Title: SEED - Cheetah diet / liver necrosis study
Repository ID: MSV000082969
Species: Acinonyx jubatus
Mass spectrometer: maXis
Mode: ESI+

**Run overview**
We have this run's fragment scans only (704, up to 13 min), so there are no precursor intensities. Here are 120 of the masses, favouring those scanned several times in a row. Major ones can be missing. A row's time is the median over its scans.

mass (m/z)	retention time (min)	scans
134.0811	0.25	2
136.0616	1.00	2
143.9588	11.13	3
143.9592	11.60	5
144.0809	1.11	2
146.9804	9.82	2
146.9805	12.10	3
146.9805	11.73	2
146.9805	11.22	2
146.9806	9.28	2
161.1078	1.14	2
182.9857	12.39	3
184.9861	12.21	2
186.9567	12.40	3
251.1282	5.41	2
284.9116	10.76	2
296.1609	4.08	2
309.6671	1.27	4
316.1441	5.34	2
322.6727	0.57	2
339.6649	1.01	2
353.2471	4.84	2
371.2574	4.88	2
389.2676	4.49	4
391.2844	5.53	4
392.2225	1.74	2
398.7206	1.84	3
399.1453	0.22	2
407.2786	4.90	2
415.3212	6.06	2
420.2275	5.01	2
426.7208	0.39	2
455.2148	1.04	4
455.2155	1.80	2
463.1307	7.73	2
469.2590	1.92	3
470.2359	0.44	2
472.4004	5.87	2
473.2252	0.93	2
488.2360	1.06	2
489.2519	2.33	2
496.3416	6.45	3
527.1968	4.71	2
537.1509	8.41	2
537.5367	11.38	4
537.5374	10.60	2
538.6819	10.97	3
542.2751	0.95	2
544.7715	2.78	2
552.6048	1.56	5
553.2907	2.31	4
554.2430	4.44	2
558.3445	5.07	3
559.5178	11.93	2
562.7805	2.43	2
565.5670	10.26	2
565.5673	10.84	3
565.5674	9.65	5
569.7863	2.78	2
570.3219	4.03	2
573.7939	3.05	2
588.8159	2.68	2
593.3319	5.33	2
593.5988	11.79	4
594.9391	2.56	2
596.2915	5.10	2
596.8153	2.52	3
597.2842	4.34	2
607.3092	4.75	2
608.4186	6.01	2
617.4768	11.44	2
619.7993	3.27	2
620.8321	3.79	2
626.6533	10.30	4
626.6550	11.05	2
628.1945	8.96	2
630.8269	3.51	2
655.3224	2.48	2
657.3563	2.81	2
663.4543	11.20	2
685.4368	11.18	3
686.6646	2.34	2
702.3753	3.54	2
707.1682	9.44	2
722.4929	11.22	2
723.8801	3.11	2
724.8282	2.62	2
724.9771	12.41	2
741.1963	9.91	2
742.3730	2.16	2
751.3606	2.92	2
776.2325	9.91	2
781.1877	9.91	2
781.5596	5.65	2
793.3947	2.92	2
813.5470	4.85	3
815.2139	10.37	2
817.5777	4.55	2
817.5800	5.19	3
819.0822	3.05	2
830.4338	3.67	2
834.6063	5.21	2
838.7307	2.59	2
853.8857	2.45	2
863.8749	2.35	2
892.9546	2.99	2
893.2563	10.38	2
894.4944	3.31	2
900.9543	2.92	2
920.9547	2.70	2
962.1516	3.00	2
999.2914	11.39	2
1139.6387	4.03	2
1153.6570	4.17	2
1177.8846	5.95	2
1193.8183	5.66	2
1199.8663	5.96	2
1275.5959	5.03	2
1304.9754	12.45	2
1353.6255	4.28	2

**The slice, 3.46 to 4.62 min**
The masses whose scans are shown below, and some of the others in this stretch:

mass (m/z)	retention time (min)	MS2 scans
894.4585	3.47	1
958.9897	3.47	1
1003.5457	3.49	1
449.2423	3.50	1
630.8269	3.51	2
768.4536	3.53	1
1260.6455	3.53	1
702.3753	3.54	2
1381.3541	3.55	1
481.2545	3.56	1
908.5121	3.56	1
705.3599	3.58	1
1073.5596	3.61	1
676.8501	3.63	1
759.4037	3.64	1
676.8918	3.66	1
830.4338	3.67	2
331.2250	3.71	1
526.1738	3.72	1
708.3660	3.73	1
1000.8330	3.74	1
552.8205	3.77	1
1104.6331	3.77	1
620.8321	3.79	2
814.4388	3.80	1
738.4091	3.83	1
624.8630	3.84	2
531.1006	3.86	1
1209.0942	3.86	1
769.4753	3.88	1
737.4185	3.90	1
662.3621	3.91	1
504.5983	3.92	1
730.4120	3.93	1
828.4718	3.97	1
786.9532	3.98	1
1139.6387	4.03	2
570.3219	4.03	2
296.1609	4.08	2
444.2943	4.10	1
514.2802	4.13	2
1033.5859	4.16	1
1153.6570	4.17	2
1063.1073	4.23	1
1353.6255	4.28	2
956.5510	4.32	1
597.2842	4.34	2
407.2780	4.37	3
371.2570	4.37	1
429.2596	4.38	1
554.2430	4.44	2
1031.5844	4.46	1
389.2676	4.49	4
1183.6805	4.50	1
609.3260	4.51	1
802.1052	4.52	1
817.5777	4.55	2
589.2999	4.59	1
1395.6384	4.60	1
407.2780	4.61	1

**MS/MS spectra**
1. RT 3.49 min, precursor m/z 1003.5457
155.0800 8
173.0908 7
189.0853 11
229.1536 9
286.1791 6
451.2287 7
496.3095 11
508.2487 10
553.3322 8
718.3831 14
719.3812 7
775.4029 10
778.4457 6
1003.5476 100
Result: No formula scored well. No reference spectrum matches.

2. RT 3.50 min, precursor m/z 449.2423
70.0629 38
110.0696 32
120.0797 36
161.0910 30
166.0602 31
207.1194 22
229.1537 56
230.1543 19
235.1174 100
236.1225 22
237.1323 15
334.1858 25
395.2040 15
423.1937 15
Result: Reads as magnesium adduct ion (MgC17H37N4O8+). Confidence 0.81.

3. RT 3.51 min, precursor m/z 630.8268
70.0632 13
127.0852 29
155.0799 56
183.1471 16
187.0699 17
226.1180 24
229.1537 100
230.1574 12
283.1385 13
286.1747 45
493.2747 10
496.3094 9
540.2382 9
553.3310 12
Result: Low-mass fragments fit 70.0632 C4H8N+. No formula scored well. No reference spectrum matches.

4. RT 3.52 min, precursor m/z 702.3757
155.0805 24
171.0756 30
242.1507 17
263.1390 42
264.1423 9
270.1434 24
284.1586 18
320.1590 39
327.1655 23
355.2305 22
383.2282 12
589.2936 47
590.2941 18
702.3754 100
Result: No formula scored well. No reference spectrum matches.

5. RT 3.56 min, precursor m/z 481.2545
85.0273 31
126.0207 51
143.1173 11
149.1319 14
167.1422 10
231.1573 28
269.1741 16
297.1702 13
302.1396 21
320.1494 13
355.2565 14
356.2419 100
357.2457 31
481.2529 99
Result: C21H41N2O8S+; most likely C21H40N2O8S as [M+H]+. No structure assigned. Confidence 0.94. Class: Fatty Acyls.
Fragment ions:
- 85.0273 = C4H5O2+
- 126.0207 = C2H8NO3S+
- 143.1173 = C7H15N2O+
- 149.1319 = C11H17+
- 167.1422 = C11H19O+
- 231.1573 = C12H23O4+
- 269.1741 = C15H25O4+
- 302.1396 = C14H24NO4S+
- 320.1494 = C14H26NO5S+
- 355.2565 = C19H35N2O4+
- 356.2419 = C19H34NO5+
- 481.2529 = C21H41N2O8S+ precursor
Chance of each structure for C21H40N2O8S [M+H]+:
- C[N+](C)(C)CC(CC(=O)[O-])OC(=O)CCCCCCCCCCC(=O)NCCS(=O)(=O)O (in silico): 0.22
- other: 0.78

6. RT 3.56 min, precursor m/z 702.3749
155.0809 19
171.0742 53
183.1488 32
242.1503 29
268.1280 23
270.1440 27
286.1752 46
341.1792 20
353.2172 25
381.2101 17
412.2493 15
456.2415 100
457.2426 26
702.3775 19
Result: No formula scored well. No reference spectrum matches.

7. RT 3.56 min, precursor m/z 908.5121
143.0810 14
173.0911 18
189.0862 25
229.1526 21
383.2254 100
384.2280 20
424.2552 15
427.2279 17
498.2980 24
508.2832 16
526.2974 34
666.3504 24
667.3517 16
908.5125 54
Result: No formula scored well. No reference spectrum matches.

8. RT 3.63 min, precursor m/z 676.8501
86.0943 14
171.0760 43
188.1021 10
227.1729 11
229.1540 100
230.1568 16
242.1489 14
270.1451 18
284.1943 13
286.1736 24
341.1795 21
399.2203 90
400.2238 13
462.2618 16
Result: Low-mass fragments fit 86.0943 C5H12N+. No formula scored well. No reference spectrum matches.

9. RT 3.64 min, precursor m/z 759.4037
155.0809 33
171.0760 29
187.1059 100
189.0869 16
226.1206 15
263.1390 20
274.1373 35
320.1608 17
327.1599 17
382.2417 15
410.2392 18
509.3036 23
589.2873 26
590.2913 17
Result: Ion formula probably C36H55N8O10+. A better scan would help confirm this. Confidence 0.57.
Fragment ions:
- 155.0809 = C7H11N2O2+
- 171.0760 = C7H11N2O3+
- 226.1206 = C15H16NO+

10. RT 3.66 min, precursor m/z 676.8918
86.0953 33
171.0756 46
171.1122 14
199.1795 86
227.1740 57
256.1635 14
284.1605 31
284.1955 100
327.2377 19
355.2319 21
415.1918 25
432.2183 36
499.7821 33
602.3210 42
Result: Low-mass fragments fit 86.0953 C5H12N+. Often a marker: 86.0953 (leucine or isoleucine immonium); isomers are possible. No formula scored well. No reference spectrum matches.

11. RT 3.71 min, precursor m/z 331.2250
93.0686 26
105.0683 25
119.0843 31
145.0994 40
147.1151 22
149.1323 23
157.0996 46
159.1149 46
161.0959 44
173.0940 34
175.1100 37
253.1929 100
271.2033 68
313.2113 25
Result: Composition C21H31O3+; not identified further. Confidence 1.00.
Fragment ions:
- 93.0686 = C7H9+
- 105.0683 = C8H9+
- 119.0843 = C9H11+
- 145.0994 = C11H13+
- 147.1151 = C11H15+
- 149.1323 = C11H17+
- 157.0996 = C12H13+
- 159.1149 = C12H15+
- 161.0959 = C11H13O+
- 173.0940 = C12H13O+
- 175.1100 = C12H15O+
- 253.1929 = C19H25+ (C2H6O3 lost)
- 271.2033 = C19H27O+ (C2H4O2 lost)
- 313.2113 = C21H29O2+ (H2O lost)
Chance of each structure for C21H30O3 [M+H]+:
- CC(=O)OC1CCC2(C)C(CCC3C4=CCC(=O)C4(C)CCC32)C1: 0.10
- CC(=O)OC1CCC2(C)C(CCC3C4=CC(=O)CC4(C)CCC32)C1: 0.07
- CC(=O)OC1CCC2(C)C(CCC3C4CCC(=O)C(C)=C4CC32)C1: 0.05
- CC(=O)OC1CCC2(C)C3=CC(=O)C4(C)CCCC4C3CCC2C1: 0.04
- other: 0.74

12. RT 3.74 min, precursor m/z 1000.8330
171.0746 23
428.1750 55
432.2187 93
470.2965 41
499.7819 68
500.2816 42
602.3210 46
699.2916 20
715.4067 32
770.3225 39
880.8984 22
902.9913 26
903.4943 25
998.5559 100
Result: Ion formula probably C65H110NO6+. Some main peaks are unassigned, so the spectrum may be mixed.

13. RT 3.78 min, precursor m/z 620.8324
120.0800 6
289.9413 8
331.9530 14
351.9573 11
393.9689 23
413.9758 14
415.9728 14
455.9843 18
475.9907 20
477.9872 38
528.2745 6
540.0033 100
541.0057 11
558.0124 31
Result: Reads as inorganic or metal-containing ion. Confidence 0.80.

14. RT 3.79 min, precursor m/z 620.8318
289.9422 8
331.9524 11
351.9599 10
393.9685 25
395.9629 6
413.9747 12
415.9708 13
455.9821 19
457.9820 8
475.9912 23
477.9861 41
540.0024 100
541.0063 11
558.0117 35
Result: Reads as inorganic or metal-containing ion. Confidence 0.80.

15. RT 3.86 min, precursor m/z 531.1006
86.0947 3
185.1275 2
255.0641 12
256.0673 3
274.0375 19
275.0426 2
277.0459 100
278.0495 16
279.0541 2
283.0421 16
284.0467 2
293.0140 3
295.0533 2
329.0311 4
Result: Composition C30H20NaO8+; not identified further. Confidence 0.99.
Fragment ions:
- 329.0311 = C16H9O8+

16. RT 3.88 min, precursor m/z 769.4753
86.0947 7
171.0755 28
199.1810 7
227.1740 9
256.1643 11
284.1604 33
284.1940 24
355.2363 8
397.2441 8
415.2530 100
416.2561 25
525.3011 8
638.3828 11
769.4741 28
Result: C36H65N8O10+; most likely C36H64N8O10 as [M+H]+. No structure assigned. Confidence 0.78.
Fragment ions:
- 86.0947 = C5H12N+
- 171.0755 = C7H11N2O3+
- 199.1810 = C11H23N2O+
- 256.1643 = C12H22N3O3+
- 769.4741 = C36H65N8O10+ precursor

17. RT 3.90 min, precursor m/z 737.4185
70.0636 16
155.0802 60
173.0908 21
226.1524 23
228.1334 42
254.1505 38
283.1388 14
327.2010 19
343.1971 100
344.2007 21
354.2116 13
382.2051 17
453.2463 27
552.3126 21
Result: Low-mass fragments fit 70.0636 C4H8N+. Often a marker: 70.0636 (proline immonium); isomers are possible. No formula scored well. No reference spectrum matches.

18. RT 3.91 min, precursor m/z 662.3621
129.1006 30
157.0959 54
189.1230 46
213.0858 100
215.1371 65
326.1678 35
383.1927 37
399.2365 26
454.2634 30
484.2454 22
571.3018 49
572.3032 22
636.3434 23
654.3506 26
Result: Mass differences fit C3H9NO2 to 571.3018. No formula scored well. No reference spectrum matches.

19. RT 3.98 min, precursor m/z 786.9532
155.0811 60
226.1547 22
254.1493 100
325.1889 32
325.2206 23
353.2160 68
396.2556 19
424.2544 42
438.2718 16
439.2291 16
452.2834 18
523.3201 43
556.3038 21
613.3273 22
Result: No formula scored well. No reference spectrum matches.

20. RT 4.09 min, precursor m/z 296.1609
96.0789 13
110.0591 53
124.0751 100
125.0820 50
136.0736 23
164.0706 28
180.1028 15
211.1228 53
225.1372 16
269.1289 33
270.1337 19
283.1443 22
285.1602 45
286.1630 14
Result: Tentative formulas, best first: C12H27NO5P+, score 0.15; C14H22N3O4+, score 0.11. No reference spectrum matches.

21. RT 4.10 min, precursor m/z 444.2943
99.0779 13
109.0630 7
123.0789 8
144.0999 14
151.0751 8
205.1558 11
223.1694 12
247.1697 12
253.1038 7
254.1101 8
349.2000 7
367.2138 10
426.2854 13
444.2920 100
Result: Ion formula probably C23H42NO7+. Confidence 0.59.
Fragment ions:
- 109.0630 = C7H9O+
- 123.0789 = C8H11O+
- 144.0999 = C7H14NO2+
- 151.0751 = C9H11O2+
- 205.1558 = C14H21O+
- 223.1694 = C14H23O2+
- 349.2000 = C20H29O5+
- 367.2138 = C20H31O6+
- 426.2854 = C23H40NO6+ (H2O lost)
- 444.2920 = C23H42NO7+ precursor

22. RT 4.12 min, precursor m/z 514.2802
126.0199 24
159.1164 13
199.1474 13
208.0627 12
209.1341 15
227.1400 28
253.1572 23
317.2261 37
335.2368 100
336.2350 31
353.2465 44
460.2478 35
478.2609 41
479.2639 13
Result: [M+H]+ of C26H43NO7S; best candidate, uncertain: 7-oxo-taurodeoxycholate, CC(CCC(=O)NCCS(=O)(=O)O)C1CCC2C3C(=O)CC4CC(O)CCC4(C)C3CC(O)C12C. Confidence 0.69. Class: Steroids and steroid derivatives.
Fragment ions:
- 159.1164 = C12H15+
- 199.1474 = C15H19+
- 208.0627 = C7H14NO4S+
- 227.1400 = C16H19O+
- 253.1572 = C18H21O+
- 460.2478 = C26H38NO4S+ (3 H2O lost)
- 478.2609 = C26H40NO5S+ (2 H2O lost)
Chance of each structure for C26H43NO7S [M+H]+:
- 7-oxo-taurodeoxycholate, CC(CCC(=O)NCCS(=O)(=O)O)C1CCC2C3C(=O)CC4CC(O)CCC4(C)C3CC(O)C12C: 0.69
- other: 0.31

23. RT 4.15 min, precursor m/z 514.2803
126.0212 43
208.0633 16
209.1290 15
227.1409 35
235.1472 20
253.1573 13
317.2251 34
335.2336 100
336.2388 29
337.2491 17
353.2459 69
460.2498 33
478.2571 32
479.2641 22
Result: [M+H]+ of C26H43NO7S; best candidate, uncertain: 7-oxo-taurodeoxycholate, CC(CCC(=O)NCCS(=O)(=O)O)C1CCC2C3C(=O)CC4CC(O)CCC4(C)C3CC(O)C12C. Confidence 0.68.
Fragment ions:
- 126.0212 = C2H8NO3S+
- 208.0633 = C7H14NO4S+
- 227.1409 = C16H19O+
- 235.1472 = C18H19+
- 253.1573 = C18H21O+
- 335.2336 = C24H31O+
- 337.2491 = C24H33O+
- 460.2498 = C26H38NO4S+ (3 H2O lost)
- 478.2571 = C26H40NO5S+ (2 H2O lost)
Chance of each structure for C26H43NO7S [M+H]+:
- 7-oxo-taurodeoxycholate, CC(CCC(=O)NCCS(=O)(=O)O)C1CCC2C3C(=O)CC4CC(O)CCC4(C)C3CC(O)C12C: 0.68
- other: 0.32

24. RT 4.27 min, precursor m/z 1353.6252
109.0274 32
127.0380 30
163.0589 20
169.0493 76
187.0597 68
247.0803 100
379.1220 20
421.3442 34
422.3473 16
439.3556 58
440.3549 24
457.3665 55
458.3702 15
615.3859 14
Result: C63H101O31+; most likely C63H100O31 as [M+H]+. No structure assigned. Confidence 0.89. Class: Organooxygen compounds.
Fragment ions:
- 109.0274 = C6H5O2+
- 127.0380 = C6H7O3+
- 163.0589 = C6H11O5+
- 169.0493 = C8H9O4+
- 187.0597 = C8H11O5+
- 247.0803 = C10H15O7+
- 379.1220 = C15H23O11+
- 421.3442 = C30H45O+
- 439.3556 = C30H47O2+
- 457.3665 = C30H49O3+
Chance of each structure for C63H100O31 [M+H]+:
- CC(=O)OCC1OC(OC2C(O)COC(OC3C(O)C(C)(C)CC4C5=CCC6C7(C)CCC(OC8OC(C(=O)O)C(O)C(O)C8OC8OC(CO)C(O)C(O)C8OC8OC(CO)C(O)C(O)C8O)C(C)(CO)C7CCC6(C)C5(C)CCC43C)C2O)C(O)C(O)C1OC(C)=O (in silico): 0.07
- CC(=O)OCC1OC(OC2C(O)COC(OC3C(O)C(C)(C)CC4C5=CCC6C7(C)CCC(OC8OC(C(=O)O)C(O)C(O)C8OC8OC(CO)C(O)C(O)C8OC8OC(CO)C(O)C(O)C8O)C(C)(CO)C7CCC6(C)C5(C)CCC43C)C2O)C(O)C(OC(C)=O)C1O (in silico): 0.05
- other: 0.88

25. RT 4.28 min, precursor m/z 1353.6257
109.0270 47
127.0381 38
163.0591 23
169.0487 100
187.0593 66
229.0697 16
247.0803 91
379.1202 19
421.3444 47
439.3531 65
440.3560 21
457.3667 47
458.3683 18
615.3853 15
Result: Ion formula probably C63H101O31+. Confidence 0.89. Class: Organooxygen compounds.
Fragment ions:
- 109.0270 = C6H5O2+
- 127.0381 = C6H7O3+
- 163.0591 = C6H11O5+
- 169.0487 = C8H9O4+
- 187.0593 = C8H11O5+
- 229.0697 = C10H13O6+
- 247.0803 = C10H15O7+
- 421.3444 = C30H45O+
- 439.3531 = C30H47O2+
- 457.3667 = C30H49O3+

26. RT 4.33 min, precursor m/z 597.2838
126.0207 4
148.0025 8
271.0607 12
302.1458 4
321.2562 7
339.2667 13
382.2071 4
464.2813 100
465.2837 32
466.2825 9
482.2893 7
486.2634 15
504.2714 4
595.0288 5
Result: Likely taurodeoxycholic acid 3-sulfate, CC(CCC(=O)NCCS(=O)(=O)O)C1CCC2C3CCC4CC(OS(=O)(=O)O)CCC4(C)C3CC(O)C12C or a close isomer (C26H45NO9S2, [M+NH4]+). Confidence 0.78.
Fragment ions:
- 126.0207 = C2H8NO3S+
Chance of each structure for C26H45NO9S2 [M+NH4]+:
- taurodeoxycholic acid 3-sulfate, CC(CCC(=O)NCCS(=O)(=O)O)C1CCC2C3CCC4CC(OS(=O)(=O)O)CCC4(C)C3CC(O)C12C: 0.45
- Taurochenodeoxycholic acid 3-sulfate, CC(CCC(=O)NCCS(=O)(=O)O)C1CCC2C3C(O)CC4CC(OS(=O)(=O)O)CCC4(C)C3CCC12C: 0.21
- Taurochenodeoxycholic acid 7-sulfate, CC(CCC(=O)NCCS(=O)(=O)O)C1CCC2C3C(OS(=O)(=O)O)CC4CC(O)CCC4(C)C3CCC12C: 0.04
- other: 0.30

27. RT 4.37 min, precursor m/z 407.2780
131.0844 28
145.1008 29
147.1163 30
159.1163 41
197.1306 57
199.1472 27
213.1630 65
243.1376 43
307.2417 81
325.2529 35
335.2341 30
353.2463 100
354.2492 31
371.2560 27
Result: Neutral formula C24H38O5 ([M+H]+); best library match 3-alpha-7-beta-12-keto, SMILES CC(CCC(=O)O)C1CCC2C3C(O)CC4CC(O)CCC4(C)C3CC(=O)C12C.
Fragment ions:
- 131.0844 = C10H11+
- 145.1008 = C11H13+
- 147.1163 = C11H15+
- 159.1163 = C12H15+
- 197.1306 = C15H17+
- 199.1472 = C15H19+
- 213.1630 = C16H21+
- 307.2417 = C23H31+
- 325.2529 = C23H33O+
- 335.2341 = C24H31O+
- 353.2463 = C24H33O2+ (3 H2O lost)
- 371.2560 = C24H35O3+ (2 H2O lost)

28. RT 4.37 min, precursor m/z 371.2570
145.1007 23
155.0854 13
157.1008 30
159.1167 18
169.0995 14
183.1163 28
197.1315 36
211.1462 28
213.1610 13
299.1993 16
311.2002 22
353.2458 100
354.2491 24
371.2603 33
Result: Comes out with scan 27, and the two masses fit one molecule, C24H38O5, as [M+H]+ there and [M+H-2H2O]+ here. So this ion is probably C24H35O3+.
Fragment ions:
- 145.1007 = C11H13+
- 155.0854 = C12H11+
- 157.1008 = C12H13+
- 159.1167 = C12H15+
- 169.0995 = C13H13+
- 183.1163 = C14H15+
- 197.1315 = C15H17+
- 211.1462 = C16H19+
- 213.1610 = C16H21+
- 299.1993 = C20H27O2+ (C4H8O lost)
- 311.2002 = C21H27O2+ (C3H8O lost)
- 353.2458 = C24H33O2+ (H2O lost)
- 371.2603 = C24H35O3+ precursor

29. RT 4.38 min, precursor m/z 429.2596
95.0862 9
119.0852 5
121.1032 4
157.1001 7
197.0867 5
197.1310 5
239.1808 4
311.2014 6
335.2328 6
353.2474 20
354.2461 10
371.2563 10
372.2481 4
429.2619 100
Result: Comes out with scan 27, and the two masses fit one molecule, C24H38O5, as [M+H]+ there and [M+Na]+ here. The ion is then C24H38NaO5+.
Fragment ions:
- 95.0862 = C7H11+
- 119.0852 = C9H11+
- 157.1001 = C12H13+
- 239.1808 = C18H23+
- 311.2014 = C21H27O2+
- 429.2619 = C24H38NaO5+ precursor

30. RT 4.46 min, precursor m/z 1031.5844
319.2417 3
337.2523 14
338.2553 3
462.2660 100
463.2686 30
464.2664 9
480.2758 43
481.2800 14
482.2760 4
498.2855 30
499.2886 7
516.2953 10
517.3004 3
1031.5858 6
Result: Composition C52H91N2O14S2+; not identified further. Confidence 1.00. Class: Steroids and steroid derivatives.

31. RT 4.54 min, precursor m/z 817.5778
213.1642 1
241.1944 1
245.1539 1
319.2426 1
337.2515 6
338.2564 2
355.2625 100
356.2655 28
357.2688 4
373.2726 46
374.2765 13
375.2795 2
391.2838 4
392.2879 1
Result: Ion formula probably C48H81O10+. Confidence 0.72.
Fragment ions:
- 337.2515 = C24H33O+
- 355.2625 = C24H35O2+
- 373.2726 = C24H37O3+

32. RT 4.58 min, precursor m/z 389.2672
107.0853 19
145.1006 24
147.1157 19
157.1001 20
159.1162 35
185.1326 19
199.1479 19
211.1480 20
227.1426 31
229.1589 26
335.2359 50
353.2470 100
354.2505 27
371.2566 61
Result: Composition C24H37O4+; not identified further. Confidence 1.00.
Fragment ions:
- 107.0853 = C8H11+
- 145.1006 = C11H13+
- 147.1157 = C11H15+
- 157.1001 = C12H13+
- 159.1162 = C12H15+
- 185.1326 = C14H17+
- 199.1479 = C15H19+
- 211.1480 = C16H19+
- 227.1426 = C16H19O+
- 229.1589 = C16H21O+
- 335.2359 = C24H31O+ (3 H2O lost)
- 353.2470 = C24H33O2+ (2 H2O lost)
- 371.2566 = C24H35O3+ (H2O lost)

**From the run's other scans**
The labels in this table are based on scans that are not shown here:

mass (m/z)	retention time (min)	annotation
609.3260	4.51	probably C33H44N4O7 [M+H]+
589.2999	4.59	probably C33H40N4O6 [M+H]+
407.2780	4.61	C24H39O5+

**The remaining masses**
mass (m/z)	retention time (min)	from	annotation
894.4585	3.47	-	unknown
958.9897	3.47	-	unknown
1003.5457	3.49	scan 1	unknown
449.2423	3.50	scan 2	probably a magnesium adduct ion
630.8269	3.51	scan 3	unknown
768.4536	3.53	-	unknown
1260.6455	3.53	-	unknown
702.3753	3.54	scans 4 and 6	unknown
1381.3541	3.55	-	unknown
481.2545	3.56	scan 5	probably C21H40N2O8S [M+H]+
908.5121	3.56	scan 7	unknown
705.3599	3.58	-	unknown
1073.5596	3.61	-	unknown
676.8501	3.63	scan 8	unknown
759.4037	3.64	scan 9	tentatively C36H55N8O10+
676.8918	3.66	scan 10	unknown
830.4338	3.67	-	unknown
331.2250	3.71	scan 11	C21H31O3+
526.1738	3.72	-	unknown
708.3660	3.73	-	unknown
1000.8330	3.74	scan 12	tentatively C65H110NO6+ (the spectrum may be mixed)
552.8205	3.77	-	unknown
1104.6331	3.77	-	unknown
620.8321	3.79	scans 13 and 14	probably an inorganic or metal-containing ion
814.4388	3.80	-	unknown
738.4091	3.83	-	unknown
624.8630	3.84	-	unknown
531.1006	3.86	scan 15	C30H20NaO8+
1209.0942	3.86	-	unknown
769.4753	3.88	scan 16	probably C36H64N8O10 [M+H]+
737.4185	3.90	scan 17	unknown
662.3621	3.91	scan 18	unknown
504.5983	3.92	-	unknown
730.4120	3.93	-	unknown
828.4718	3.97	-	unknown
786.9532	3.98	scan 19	unknown
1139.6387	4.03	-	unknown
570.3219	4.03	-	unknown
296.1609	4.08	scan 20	unknown
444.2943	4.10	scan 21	tentatively C23H42NO7+
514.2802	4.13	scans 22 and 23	tentatively 7-oxo-taurodeoxycholate, C26H43NO7S [M+H]+
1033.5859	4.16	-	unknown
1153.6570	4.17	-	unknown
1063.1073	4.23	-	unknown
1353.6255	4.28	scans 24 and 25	probably C63H100O31 [M+H]+
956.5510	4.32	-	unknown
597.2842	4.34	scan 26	likely taurodeoxycholic acid 3-sulfate or an isomer, C26H45NO9S2 [M+NH4]+
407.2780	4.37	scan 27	putatively 3-alpha-7-beta-12-keto, C24H38O5 [M+H]+
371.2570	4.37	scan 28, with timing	probably [M+H-2H2O]+ of the molecule that gives 407.2780 (putatively 3-alpha-7-beta-12-keto)
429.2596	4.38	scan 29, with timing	probably [M+Na]+ of the molecule that gives 407.2780 (putatively 3-alpha-7-beta-12-keto)
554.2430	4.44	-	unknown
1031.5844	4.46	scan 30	C52H91N2O14S2+
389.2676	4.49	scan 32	C24H37O4+
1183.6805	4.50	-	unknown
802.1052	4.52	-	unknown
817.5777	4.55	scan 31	tentatively C48H81O10+
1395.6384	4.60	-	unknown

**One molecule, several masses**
- At 4.37 min, 3 masses probably come from one molecule, putatively 3-alpha-7-beta-12-keto (C24H38O5): 407.2780 [M+H]+, 429.2596 [M+Na]+ and 371.2570 [M+H-2H2O]+.